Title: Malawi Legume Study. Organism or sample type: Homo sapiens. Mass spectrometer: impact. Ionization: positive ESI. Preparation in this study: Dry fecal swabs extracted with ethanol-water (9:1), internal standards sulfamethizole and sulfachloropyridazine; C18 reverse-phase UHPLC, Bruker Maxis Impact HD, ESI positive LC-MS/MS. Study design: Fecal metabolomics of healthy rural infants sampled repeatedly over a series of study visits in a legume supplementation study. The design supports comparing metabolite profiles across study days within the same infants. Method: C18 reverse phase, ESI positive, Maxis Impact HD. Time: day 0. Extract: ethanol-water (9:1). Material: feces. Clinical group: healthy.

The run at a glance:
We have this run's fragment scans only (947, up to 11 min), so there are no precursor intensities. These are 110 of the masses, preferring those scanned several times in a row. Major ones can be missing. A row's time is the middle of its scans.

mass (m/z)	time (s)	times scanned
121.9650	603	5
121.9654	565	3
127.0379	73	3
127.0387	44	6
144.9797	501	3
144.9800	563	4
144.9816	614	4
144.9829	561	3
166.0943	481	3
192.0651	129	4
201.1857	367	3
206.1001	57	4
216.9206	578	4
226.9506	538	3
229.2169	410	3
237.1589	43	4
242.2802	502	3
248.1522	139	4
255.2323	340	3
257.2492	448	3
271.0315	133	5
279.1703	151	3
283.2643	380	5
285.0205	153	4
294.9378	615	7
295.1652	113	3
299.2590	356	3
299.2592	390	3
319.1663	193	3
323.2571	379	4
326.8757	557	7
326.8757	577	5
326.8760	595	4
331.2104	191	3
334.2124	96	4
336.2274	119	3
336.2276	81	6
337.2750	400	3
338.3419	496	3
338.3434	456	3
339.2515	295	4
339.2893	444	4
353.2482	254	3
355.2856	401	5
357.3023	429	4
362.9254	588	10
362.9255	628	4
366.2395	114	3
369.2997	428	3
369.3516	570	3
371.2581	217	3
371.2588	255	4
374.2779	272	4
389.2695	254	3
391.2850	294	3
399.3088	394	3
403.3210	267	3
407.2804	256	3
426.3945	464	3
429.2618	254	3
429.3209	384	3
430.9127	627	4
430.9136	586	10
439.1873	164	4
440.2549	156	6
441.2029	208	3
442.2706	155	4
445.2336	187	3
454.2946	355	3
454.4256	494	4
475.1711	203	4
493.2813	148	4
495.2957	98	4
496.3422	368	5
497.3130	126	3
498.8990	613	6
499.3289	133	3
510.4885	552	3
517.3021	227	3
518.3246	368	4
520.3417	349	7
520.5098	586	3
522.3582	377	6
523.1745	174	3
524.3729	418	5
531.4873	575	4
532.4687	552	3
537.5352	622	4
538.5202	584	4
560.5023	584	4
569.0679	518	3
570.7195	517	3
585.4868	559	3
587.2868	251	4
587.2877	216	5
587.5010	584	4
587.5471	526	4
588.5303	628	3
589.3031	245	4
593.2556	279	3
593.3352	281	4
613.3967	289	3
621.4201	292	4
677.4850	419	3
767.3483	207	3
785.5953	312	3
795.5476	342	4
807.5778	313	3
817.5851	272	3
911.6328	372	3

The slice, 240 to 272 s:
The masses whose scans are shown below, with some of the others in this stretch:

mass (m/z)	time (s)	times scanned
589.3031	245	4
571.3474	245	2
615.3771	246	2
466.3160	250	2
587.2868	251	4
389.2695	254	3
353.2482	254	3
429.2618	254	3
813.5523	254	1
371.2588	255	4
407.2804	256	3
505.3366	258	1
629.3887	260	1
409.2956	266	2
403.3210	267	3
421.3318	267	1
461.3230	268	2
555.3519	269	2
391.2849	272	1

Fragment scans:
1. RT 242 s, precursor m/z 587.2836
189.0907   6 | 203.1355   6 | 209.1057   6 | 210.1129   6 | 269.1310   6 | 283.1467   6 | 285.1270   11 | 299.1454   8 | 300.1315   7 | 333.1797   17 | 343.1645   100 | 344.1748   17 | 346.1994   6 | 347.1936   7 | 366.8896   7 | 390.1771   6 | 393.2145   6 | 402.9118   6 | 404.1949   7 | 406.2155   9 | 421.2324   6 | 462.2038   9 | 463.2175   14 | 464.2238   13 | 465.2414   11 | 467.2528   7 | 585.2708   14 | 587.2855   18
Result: C33H39N4O6+; most likely C33H38N4O6 as [M+H]+. No structure assigned. This scan alone may not settle the call. (p = 0.89).
Peaks: 189.0907: C12H13O2+; 209.1057: C14H13N2+; 210.1129: C11H16NO3+; 269.1310: C21H17+; 283.1467: C22H19+; 285.1270: C21H17O+; 299.1454: C22H19O+; 343.1645: C19H23N2O4+; 344.1748: C22H22N3O+; 347.1936: C14H27N4O6+; 421.2324: C22H33N2O6+; 464.2238: C31H30NO3+; 467.2528: C27H35N2O5+; 587.2855: precursor
Ranked candidates for C33H38N4O6 [M+H]+: C=CC1=C(C)C(Cc2[nH]c(C=c3[nH]c(=CC4=NC(=O)C(C)C4=CC)c(C)c3CCC(=O)O)c(CCC(=O)O)c2C)NC1=O 38%; something else 62%

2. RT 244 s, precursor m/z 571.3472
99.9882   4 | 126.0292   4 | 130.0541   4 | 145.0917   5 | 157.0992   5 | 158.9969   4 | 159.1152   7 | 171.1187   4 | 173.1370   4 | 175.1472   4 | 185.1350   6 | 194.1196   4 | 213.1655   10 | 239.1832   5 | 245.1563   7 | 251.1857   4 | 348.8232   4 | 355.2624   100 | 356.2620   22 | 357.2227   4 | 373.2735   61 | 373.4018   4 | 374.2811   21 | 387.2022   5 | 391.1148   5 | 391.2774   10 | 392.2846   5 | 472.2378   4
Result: Ion formula C30H51O10+; adduct and structure open.

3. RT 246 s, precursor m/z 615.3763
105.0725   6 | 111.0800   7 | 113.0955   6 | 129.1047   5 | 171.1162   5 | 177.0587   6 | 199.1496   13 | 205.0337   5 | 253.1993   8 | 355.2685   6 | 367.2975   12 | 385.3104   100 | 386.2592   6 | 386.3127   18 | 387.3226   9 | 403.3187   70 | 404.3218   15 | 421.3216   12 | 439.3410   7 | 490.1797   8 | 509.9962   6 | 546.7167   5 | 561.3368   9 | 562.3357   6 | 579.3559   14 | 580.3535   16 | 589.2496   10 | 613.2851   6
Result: C32H55O11+; most likely C32H54O11 as [M+H]+. No structure assigned. (p = 0.81).
Peaks: 111.0800: C7H11O+; 113.0955: C7H13O+; 171.1162: C13H15+; 199.1496: C15H19+; 205.0337: C7H9O7+; 385.3104: C26H41O2+; 403.3187: C26H43O3+; 439.3410: C26H47O5+; 579.3559: C32H51O9+ (2 H2O lost)

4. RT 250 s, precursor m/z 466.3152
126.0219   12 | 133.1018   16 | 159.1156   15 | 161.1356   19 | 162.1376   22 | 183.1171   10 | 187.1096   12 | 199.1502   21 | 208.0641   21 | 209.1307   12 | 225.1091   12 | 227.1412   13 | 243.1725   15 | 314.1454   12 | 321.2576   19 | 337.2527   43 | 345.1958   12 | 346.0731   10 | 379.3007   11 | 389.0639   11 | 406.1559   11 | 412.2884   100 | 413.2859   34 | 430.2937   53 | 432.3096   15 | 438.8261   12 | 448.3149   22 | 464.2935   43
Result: Ion formula C26H44NO6+; adduct and structure open. This scan alone may not settle the call.

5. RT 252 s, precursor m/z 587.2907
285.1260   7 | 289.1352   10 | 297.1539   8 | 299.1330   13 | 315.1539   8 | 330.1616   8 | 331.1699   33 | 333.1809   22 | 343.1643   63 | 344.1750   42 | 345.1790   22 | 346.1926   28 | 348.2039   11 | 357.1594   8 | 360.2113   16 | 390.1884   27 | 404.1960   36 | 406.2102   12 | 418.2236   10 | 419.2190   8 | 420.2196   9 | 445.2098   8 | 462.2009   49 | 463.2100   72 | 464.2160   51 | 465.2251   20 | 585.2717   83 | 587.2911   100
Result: C33H39N4O6+; most likely C33H38N4O6 as [M+H]+. No structure assigned. This scan alone may not settle the call. (p = 0.88).
Peaks: 289.1352: C19H17N2O+; 297.1539: C13H21N4O4+; 299.1330: C12H19N4O5+; 315.1539: C14H23N2O6+; 330.1616: C21H20N3O+; 331.1699: C23H23O2+; 333.1809: C18H25N2O4+; 343.1643: C19H23N2O4+; 344.1750: C22H22N3O+; 346.1926: C22H24N3O+; 357.1594: C23H21N2O2+; 360.2113: C16H30N3O6+; 404.1960: C24H26N3O3+; 418.2236: C23H32NO6+; 462.2009: C26H28N3O5+; 463.2100: C28H31O6+; 464.2160: C26H30N3O5+; 587.2911: precursor
Ranked candidates for C33H38N4O6 [M+H]+: C=CC1=C(C)C(Cc2[nH]c(C=c3[nH]c(=CC4=NC(=O)C(C)C4=CC)c(C)c3CCC(=O)O)c(CCC(=O)O)c2C)NC1=O 38%; something else 62%

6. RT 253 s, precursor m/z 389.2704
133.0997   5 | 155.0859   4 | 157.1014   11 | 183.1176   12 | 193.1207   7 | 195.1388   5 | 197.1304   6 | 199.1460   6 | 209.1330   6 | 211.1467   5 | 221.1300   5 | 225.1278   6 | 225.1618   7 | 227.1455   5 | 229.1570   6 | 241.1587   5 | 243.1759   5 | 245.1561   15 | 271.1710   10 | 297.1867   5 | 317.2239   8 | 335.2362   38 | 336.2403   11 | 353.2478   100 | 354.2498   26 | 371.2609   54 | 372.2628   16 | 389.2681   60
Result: Likely 7-Ketodeoxycholic acid, CC(CCC(=O)O)C1CCC2C3C(=O)CC4CC(O)CCC4(C)C3CC(O)C12C (C24H38O5, [M+H-H2O]+). (p = 0.71). Class: Steroids and steroid derivatives.
Peaks: 155.0859: C12H11+; 157.1014: C12H13+; 183.1176: C14H15+; 195.1388: C12H19O2+; 209.1330: C16H17+; 211.1467: C16H19+; 229.1570: C16H21O+; 241.1587: C17H21O+; 243.1759: C17H23O+; 271.1710: C18H23O2+; 335.2362: C24H31O+ (3 H2O lost); 353.2478: C24H33O2+ (2 H2O lost); 371.2609: C24H35O3+ (H2O lost); 389.2681: precursor
Ranked candidates: 7-Ketodeoxycholic acid, CC(CCC(=O)O)C1CCC2C3C(=O)CC4CC(O)CCC4(C)C3CC(O)C12C as [M+H-H2O]+ 71%; CC(CCC(=O)O)C1CCC2C3=CCC4CC(O)CCC4(C)C3=CC(O)C21C as [M+H]+ 4%; something else 25%

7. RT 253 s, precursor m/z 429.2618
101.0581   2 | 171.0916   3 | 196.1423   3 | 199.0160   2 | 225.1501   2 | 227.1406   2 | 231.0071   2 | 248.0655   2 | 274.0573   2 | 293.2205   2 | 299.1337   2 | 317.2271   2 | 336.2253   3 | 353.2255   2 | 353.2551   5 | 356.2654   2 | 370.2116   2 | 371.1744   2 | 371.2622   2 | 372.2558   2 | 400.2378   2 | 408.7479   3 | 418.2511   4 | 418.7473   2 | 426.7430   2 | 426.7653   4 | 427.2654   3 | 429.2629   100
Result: Best ion formula, uncertain: C24H38NaO5+.

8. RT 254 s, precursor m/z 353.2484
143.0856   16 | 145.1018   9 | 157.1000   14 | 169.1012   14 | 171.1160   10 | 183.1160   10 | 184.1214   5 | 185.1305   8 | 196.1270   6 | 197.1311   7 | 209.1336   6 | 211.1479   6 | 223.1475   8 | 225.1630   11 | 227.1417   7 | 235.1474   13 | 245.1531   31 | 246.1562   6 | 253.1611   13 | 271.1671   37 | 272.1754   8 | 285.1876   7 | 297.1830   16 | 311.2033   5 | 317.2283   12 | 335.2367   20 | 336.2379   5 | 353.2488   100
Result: Ion formula C24H33O2+; adduct and structure open. (p = 1.00). Class: Steroids and steroid derivatives. Possibly formed in the source.
Peaks: 143.0856: C11H11+; 145.1018: C11H13+; 157.1000: C12H13+; 169.1012: C13H13+; 171.1160: C13H15+; 183.1160: C14H15+; 197.1311: C15H17+; 209.1336: C16H17+; 211.1479: C16H19+; 223.1475: C17H19+; 225.1630: C17H21+; 227.1417: C16H19O+; 235.1474: C18H19+; 245.1531: C16H21O2+; 297.1830: C20H25O2+ (C4H8 lost); 317.2283: C24H29+ (2 H2O lost); 335.2367: C24H31O+ (H2O lost); 353.2488: precursor

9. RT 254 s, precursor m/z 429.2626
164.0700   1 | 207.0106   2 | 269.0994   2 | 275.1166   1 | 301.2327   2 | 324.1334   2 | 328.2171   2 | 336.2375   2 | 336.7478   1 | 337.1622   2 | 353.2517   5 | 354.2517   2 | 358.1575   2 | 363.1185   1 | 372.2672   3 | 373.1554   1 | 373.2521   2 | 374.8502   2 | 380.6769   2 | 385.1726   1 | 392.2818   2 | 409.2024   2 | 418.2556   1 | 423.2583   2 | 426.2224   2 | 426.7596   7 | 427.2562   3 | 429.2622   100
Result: Best ion formula, uncertain: C24H38NaO5+. This scan alone may not settle the call.

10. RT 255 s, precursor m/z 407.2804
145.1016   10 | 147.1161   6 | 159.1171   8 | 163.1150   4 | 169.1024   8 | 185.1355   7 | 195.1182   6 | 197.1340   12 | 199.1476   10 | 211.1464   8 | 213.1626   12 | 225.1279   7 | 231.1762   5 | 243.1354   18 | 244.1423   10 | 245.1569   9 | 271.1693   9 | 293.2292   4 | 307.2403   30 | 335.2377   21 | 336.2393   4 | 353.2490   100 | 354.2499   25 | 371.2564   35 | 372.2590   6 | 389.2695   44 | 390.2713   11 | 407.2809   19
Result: Comes out with scan 6, and the two masses fit one molecule, C24H38O5, as [M+H-H2O]+ there and [M+H]+ here. From this scan alone: Level 3: C24H38O5 | [M+H]+ | 3-alpha-7-beta-12-keto or isomer | OC1CC2CC(O)CCC2(C)C2CC(=O)C3(C)C(C(C)CCC(=O)O)CCC3C12.
Peaks: 145.1016: C11H13+; 147.1161: C11H15+; 159.1171: C12H15+; 169.1024: C13H13+; 197.1340: C15H17+; 199.1476: C15H19+; 213.1626: C16H21+; 231.1762: C16H23O+; 307.2403: C23H31+; 335.2377: C24H31O+; 353.2490: C24H33O2+ (3 H2O lost); 389.2695: C24H37O4+ (H2O lost); 407.2809: precursor

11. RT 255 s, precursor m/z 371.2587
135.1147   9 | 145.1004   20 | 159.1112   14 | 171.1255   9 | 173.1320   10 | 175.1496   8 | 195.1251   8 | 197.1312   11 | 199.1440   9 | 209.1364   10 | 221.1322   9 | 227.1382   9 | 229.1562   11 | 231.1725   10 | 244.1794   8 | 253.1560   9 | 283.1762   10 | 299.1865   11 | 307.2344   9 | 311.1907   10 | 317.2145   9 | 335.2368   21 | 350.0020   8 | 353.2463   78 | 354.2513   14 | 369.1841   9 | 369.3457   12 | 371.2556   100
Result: Appears at about the same time as scan 6, and together they fit one molecule, C24H38O5, as [M+H-H2O]+ there and [M+H-2H2O]+ here. So this ion is probably C24H35O3+.

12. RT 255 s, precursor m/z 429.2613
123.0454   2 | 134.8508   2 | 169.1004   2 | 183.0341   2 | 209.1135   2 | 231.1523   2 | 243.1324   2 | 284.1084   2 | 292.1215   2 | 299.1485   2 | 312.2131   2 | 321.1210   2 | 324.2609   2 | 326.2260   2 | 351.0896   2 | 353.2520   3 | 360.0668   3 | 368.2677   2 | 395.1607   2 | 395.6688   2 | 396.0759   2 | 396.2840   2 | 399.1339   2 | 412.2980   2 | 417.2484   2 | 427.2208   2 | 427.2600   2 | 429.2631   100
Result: Best ion formula, uncertain: C24H38NaO5+. This scan alone may not settle the call.

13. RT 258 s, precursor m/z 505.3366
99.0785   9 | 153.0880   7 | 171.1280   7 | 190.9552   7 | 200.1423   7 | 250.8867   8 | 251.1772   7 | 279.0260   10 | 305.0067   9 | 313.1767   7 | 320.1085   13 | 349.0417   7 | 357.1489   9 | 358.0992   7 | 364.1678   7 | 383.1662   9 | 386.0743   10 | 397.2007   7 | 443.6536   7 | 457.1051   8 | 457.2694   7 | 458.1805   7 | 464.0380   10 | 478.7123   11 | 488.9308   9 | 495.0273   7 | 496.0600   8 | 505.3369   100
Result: Best ion formula, uncertain: C24H50NaO9+. Another ion of the same compound would help confirm this.

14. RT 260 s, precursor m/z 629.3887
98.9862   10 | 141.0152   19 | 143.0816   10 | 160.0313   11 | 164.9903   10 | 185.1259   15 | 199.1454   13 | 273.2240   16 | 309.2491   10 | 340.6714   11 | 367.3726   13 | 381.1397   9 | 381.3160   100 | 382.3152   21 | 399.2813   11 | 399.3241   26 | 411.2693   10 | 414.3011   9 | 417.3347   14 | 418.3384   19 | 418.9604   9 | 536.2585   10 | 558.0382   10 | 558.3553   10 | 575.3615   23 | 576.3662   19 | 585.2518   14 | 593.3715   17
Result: Best ion formula, uncertain: C33H57O11+. This scan alone may not settle the call. Some main peaks are unassigned, so the spectrum may be mixed.

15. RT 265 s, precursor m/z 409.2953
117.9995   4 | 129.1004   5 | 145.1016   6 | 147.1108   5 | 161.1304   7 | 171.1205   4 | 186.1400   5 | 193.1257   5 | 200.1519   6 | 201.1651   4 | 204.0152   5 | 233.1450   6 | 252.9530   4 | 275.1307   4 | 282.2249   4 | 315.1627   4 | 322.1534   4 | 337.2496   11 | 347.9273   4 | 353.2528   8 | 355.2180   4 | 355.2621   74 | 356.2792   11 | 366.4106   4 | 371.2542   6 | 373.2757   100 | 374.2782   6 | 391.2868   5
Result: C24H41O5+; most likely C24H40O5 as [M+H]+. No structure assigned. (p = 0.90).
Peaks: 145.1016: C11H13+; 355.2621: C24H35O2+ (3 H2O lost); 373.2757: C24H37O3+ (2 H2O lost); 391.2868: C24H39O4+ (H2O lost)
Ranked candidates for C24H40O5 [M+H]+: Muricholic acid, CC(CCC(=O)O)C1CCC2C3C(O)C(O)C4CC(O)CCC4(C)C3CCC12C 7%; cholic acid, CC(CCC(=O)O)C1CCC2C3C(O)CC4CC(O)CCC4(C)C3CC(O)C12C 3%; something else 90%

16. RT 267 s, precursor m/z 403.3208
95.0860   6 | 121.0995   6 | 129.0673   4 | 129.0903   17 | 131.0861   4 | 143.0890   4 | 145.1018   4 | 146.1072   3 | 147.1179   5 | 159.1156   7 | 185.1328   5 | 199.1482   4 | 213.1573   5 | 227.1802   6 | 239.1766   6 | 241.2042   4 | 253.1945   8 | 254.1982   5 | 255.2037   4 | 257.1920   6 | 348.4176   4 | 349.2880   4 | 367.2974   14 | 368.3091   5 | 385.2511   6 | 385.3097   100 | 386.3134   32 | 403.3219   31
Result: Tentatively CC(CCC(O)CCO)C1CCC2C3C(O)CC4CC(O)CCC4(C)C3CC(O)C12C or a related isomer (C26H46O5, [M+H-2H2O]+). (p = 0.63).
Peaks: 95.0860: C7H11+; 129.0903: C7H13O2+; 147.1179: C11H15+; 185.1328: C14H17+; 227.1802: C17H23+; 257.1920: C18H25O+; 349.2880: C26H37+ (3 H2O lost); 367.2974: C26H39O+ (2 H2O lost); 385.3097: C26H41O2+ (H2O lost); 403.3219: precursor

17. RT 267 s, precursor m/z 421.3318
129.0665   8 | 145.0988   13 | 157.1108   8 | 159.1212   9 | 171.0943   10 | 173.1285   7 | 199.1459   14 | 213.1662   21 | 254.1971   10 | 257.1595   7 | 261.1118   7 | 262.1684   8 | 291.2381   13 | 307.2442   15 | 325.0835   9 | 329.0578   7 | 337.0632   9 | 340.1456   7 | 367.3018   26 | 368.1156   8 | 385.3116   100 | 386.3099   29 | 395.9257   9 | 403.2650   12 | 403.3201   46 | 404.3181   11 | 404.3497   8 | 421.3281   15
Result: Elutes with scan 16, and together they fit one molecule, C26H46O5, as [M+H-2H2O]+ there and [M+H-H2O]+ here. From this scan alone: Tentatively Obeticholic acid, CCC1C(O)C2C3CCC(C(C)CCC(=O)O)C3(C)CCC2C2(C)CCC(O)CC12 or a related isomer (C26H44O4, [M+H]+). (p = 0.56).
Peaks: 307.2442: C23H31+; 367.3018: C26H39O+ (3 H2O lost); 385.3116: C26H41O2+ (2 H2O lost); 403.3201: C26H43O3+ (H2O lost); 421.3281: precursor
Ranked candidates for C26H44O4 [M+H]+: Obeticholic acid, CCC1C(O)C2C3CCC(C(C)CCC(=O)O)C3(C)CCC2C2(C)CCC(O)CC12 23%; COC(=O)CCC(C)C1CCC2C3C(CCC12C)C1(C)CCC(O)CC1CC3(C)O 11%; CCC1(O)CC2CC(O)CCC2(C)C2CCC3(C)C(C(C)CCC(=O)O)CCC3C21 9%; something else 57%

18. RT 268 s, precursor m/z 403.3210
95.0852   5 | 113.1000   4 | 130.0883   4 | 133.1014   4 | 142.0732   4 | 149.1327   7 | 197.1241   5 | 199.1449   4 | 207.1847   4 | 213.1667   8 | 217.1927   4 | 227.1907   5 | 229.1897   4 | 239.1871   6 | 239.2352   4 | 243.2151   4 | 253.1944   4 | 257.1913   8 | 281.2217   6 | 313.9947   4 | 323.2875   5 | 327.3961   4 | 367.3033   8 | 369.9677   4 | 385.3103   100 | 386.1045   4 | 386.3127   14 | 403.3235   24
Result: C26H43O3+; most likely C26H42O3 as [M+H]+. No structure assigned. (p = 0.80).
Peaks: 95.0852: C7H11+; 149.1327: C11H17+; 257.1913: C18H25O+; 385.3103: C26H41O2+ (H2O lost); 403.3235: precursor

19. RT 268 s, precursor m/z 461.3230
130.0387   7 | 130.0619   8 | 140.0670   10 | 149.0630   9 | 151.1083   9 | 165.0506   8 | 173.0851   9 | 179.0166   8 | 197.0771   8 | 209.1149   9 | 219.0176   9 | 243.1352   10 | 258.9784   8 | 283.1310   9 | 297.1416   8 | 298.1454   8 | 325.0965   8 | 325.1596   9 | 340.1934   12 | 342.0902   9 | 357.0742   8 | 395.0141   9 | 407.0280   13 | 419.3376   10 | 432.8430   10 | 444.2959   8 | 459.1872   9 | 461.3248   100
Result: Best ion formula, uncertain: C28H45O5+. This scan alone may not settle the call.

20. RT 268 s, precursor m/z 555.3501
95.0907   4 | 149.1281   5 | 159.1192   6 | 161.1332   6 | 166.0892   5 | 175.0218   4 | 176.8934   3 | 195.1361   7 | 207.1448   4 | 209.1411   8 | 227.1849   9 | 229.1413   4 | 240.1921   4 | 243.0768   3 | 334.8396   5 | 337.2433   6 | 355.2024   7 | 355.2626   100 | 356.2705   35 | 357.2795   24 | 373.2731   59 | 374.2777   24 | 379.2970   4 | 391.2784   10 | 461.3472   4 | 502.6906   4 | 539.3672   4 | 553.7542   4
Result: C30H51O9+; most likely C30H50O9 as [M+H]+. No structure assigned. Some main peaks are unassigned, so the spectrum may be mixed.

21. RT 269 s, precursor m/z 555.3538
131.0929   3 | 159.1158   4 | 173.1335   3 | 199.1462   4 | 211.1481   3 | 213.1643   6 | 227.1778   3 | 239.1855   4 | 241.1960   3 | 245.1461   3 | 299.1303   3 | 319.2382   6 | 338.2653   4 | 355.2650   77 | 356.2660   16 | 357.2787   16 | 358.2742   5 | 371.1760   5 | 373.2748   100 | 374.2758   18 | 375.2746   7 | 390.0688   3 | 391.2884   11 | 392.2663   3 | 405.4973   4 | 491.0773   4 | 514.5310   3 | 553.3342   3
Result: C30H51O9+; most likely C30H50O9 as [M+H]+. No structure assigned.

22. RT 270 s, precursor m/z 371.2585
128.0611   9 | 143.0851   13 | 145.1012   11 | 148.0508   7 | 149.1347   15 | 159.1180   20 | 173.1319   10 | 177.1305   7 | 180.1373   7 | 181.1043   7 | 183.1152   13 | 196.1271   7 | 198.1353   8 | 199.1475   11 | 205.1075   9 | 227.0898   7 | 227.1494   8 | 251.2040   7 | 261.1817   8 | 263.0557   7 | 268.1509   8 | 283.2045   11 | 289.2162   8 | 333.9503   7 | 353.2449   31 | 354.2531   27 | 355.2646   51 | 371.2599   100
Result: This mass peaks at the same time as that of scan 6, and the two masses fit one molecule, C24H38O5, as [M+H-H2O]+ there and [M+H-2H2O]+ here. So this ion is probably C24H35O3+.

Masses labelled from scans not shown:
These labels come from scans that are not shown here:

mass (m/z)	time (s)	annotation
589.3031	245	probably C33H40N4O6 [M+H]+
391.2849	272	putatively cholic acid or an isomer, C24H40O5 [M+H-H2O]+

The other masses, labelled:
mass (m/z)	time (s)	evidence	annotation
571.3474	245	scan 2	probably C30H51O10+
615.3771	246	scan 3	probably C32H54O11 [M+H]+
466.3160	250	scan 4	probably C26H44NO6+
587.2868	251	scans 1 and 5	probably C33H38N4O6 [M+H]+
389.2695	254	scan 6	likely 7-Ketodeoxycholic acid, C24H38O5 [M+H-H2O]+
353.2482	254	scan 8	C24H33O2+
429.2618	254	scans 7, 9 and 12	tentatively C24H38NaO5+
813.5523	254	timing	probably [2M+H]+ of the molecule that gives 389.2695 (likely 7-Ketodeoxycholic acid)
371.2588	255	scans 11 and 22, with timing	probably [M+H-2H2O]+ of the molecule that gives 389.2695 (likely 7-Ketodeoxycholic acid)
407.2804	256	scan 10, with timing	tentatively 3-alpha-7-beta-12-keto or an isomer, C24H38O5 [M+H]+, though it may just be [M+H]+ of the molecule that gives 389.2695 (likely 7-Ketodeoxycholic acid)
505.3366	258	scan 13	tentatively C24H50NaO9+
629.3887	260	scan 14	tentatively C33H57O11+ (the spectrum may be mixed)
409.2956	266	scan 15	probably C24H40O5 [M+H]+
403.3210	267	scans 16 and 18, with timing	tentatively CC(CCC(O)CCO)C1CCC2C3C(O)CC4CC(O)CCC4(C)C3CC(O)C12C or an isomer, C26H46O5 [M+H-2H2O]+, though it may just be [M+H-H2O]+ of the molecule that gives 421.3318 (tentatively Obeticholic acid or an isomer)
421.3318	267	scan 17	tentatively Obeticholic acid or an isomer, C26H44O4 [M+H]+
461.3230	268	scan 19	tentatively C28H45O5+
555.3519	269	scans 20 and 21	probably C30H50O9 [M+H]+ (the spectrum may be mixed)

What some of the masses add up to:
- At 254 s, 3 masses probably come from one molecule, likely 7-Ketodeoxycholic acid (C24H38O5): 389.2695 [M+H-H2O]+, 371.2588 [M+H-2H2O]+ and 813.5523 [2M+H]+.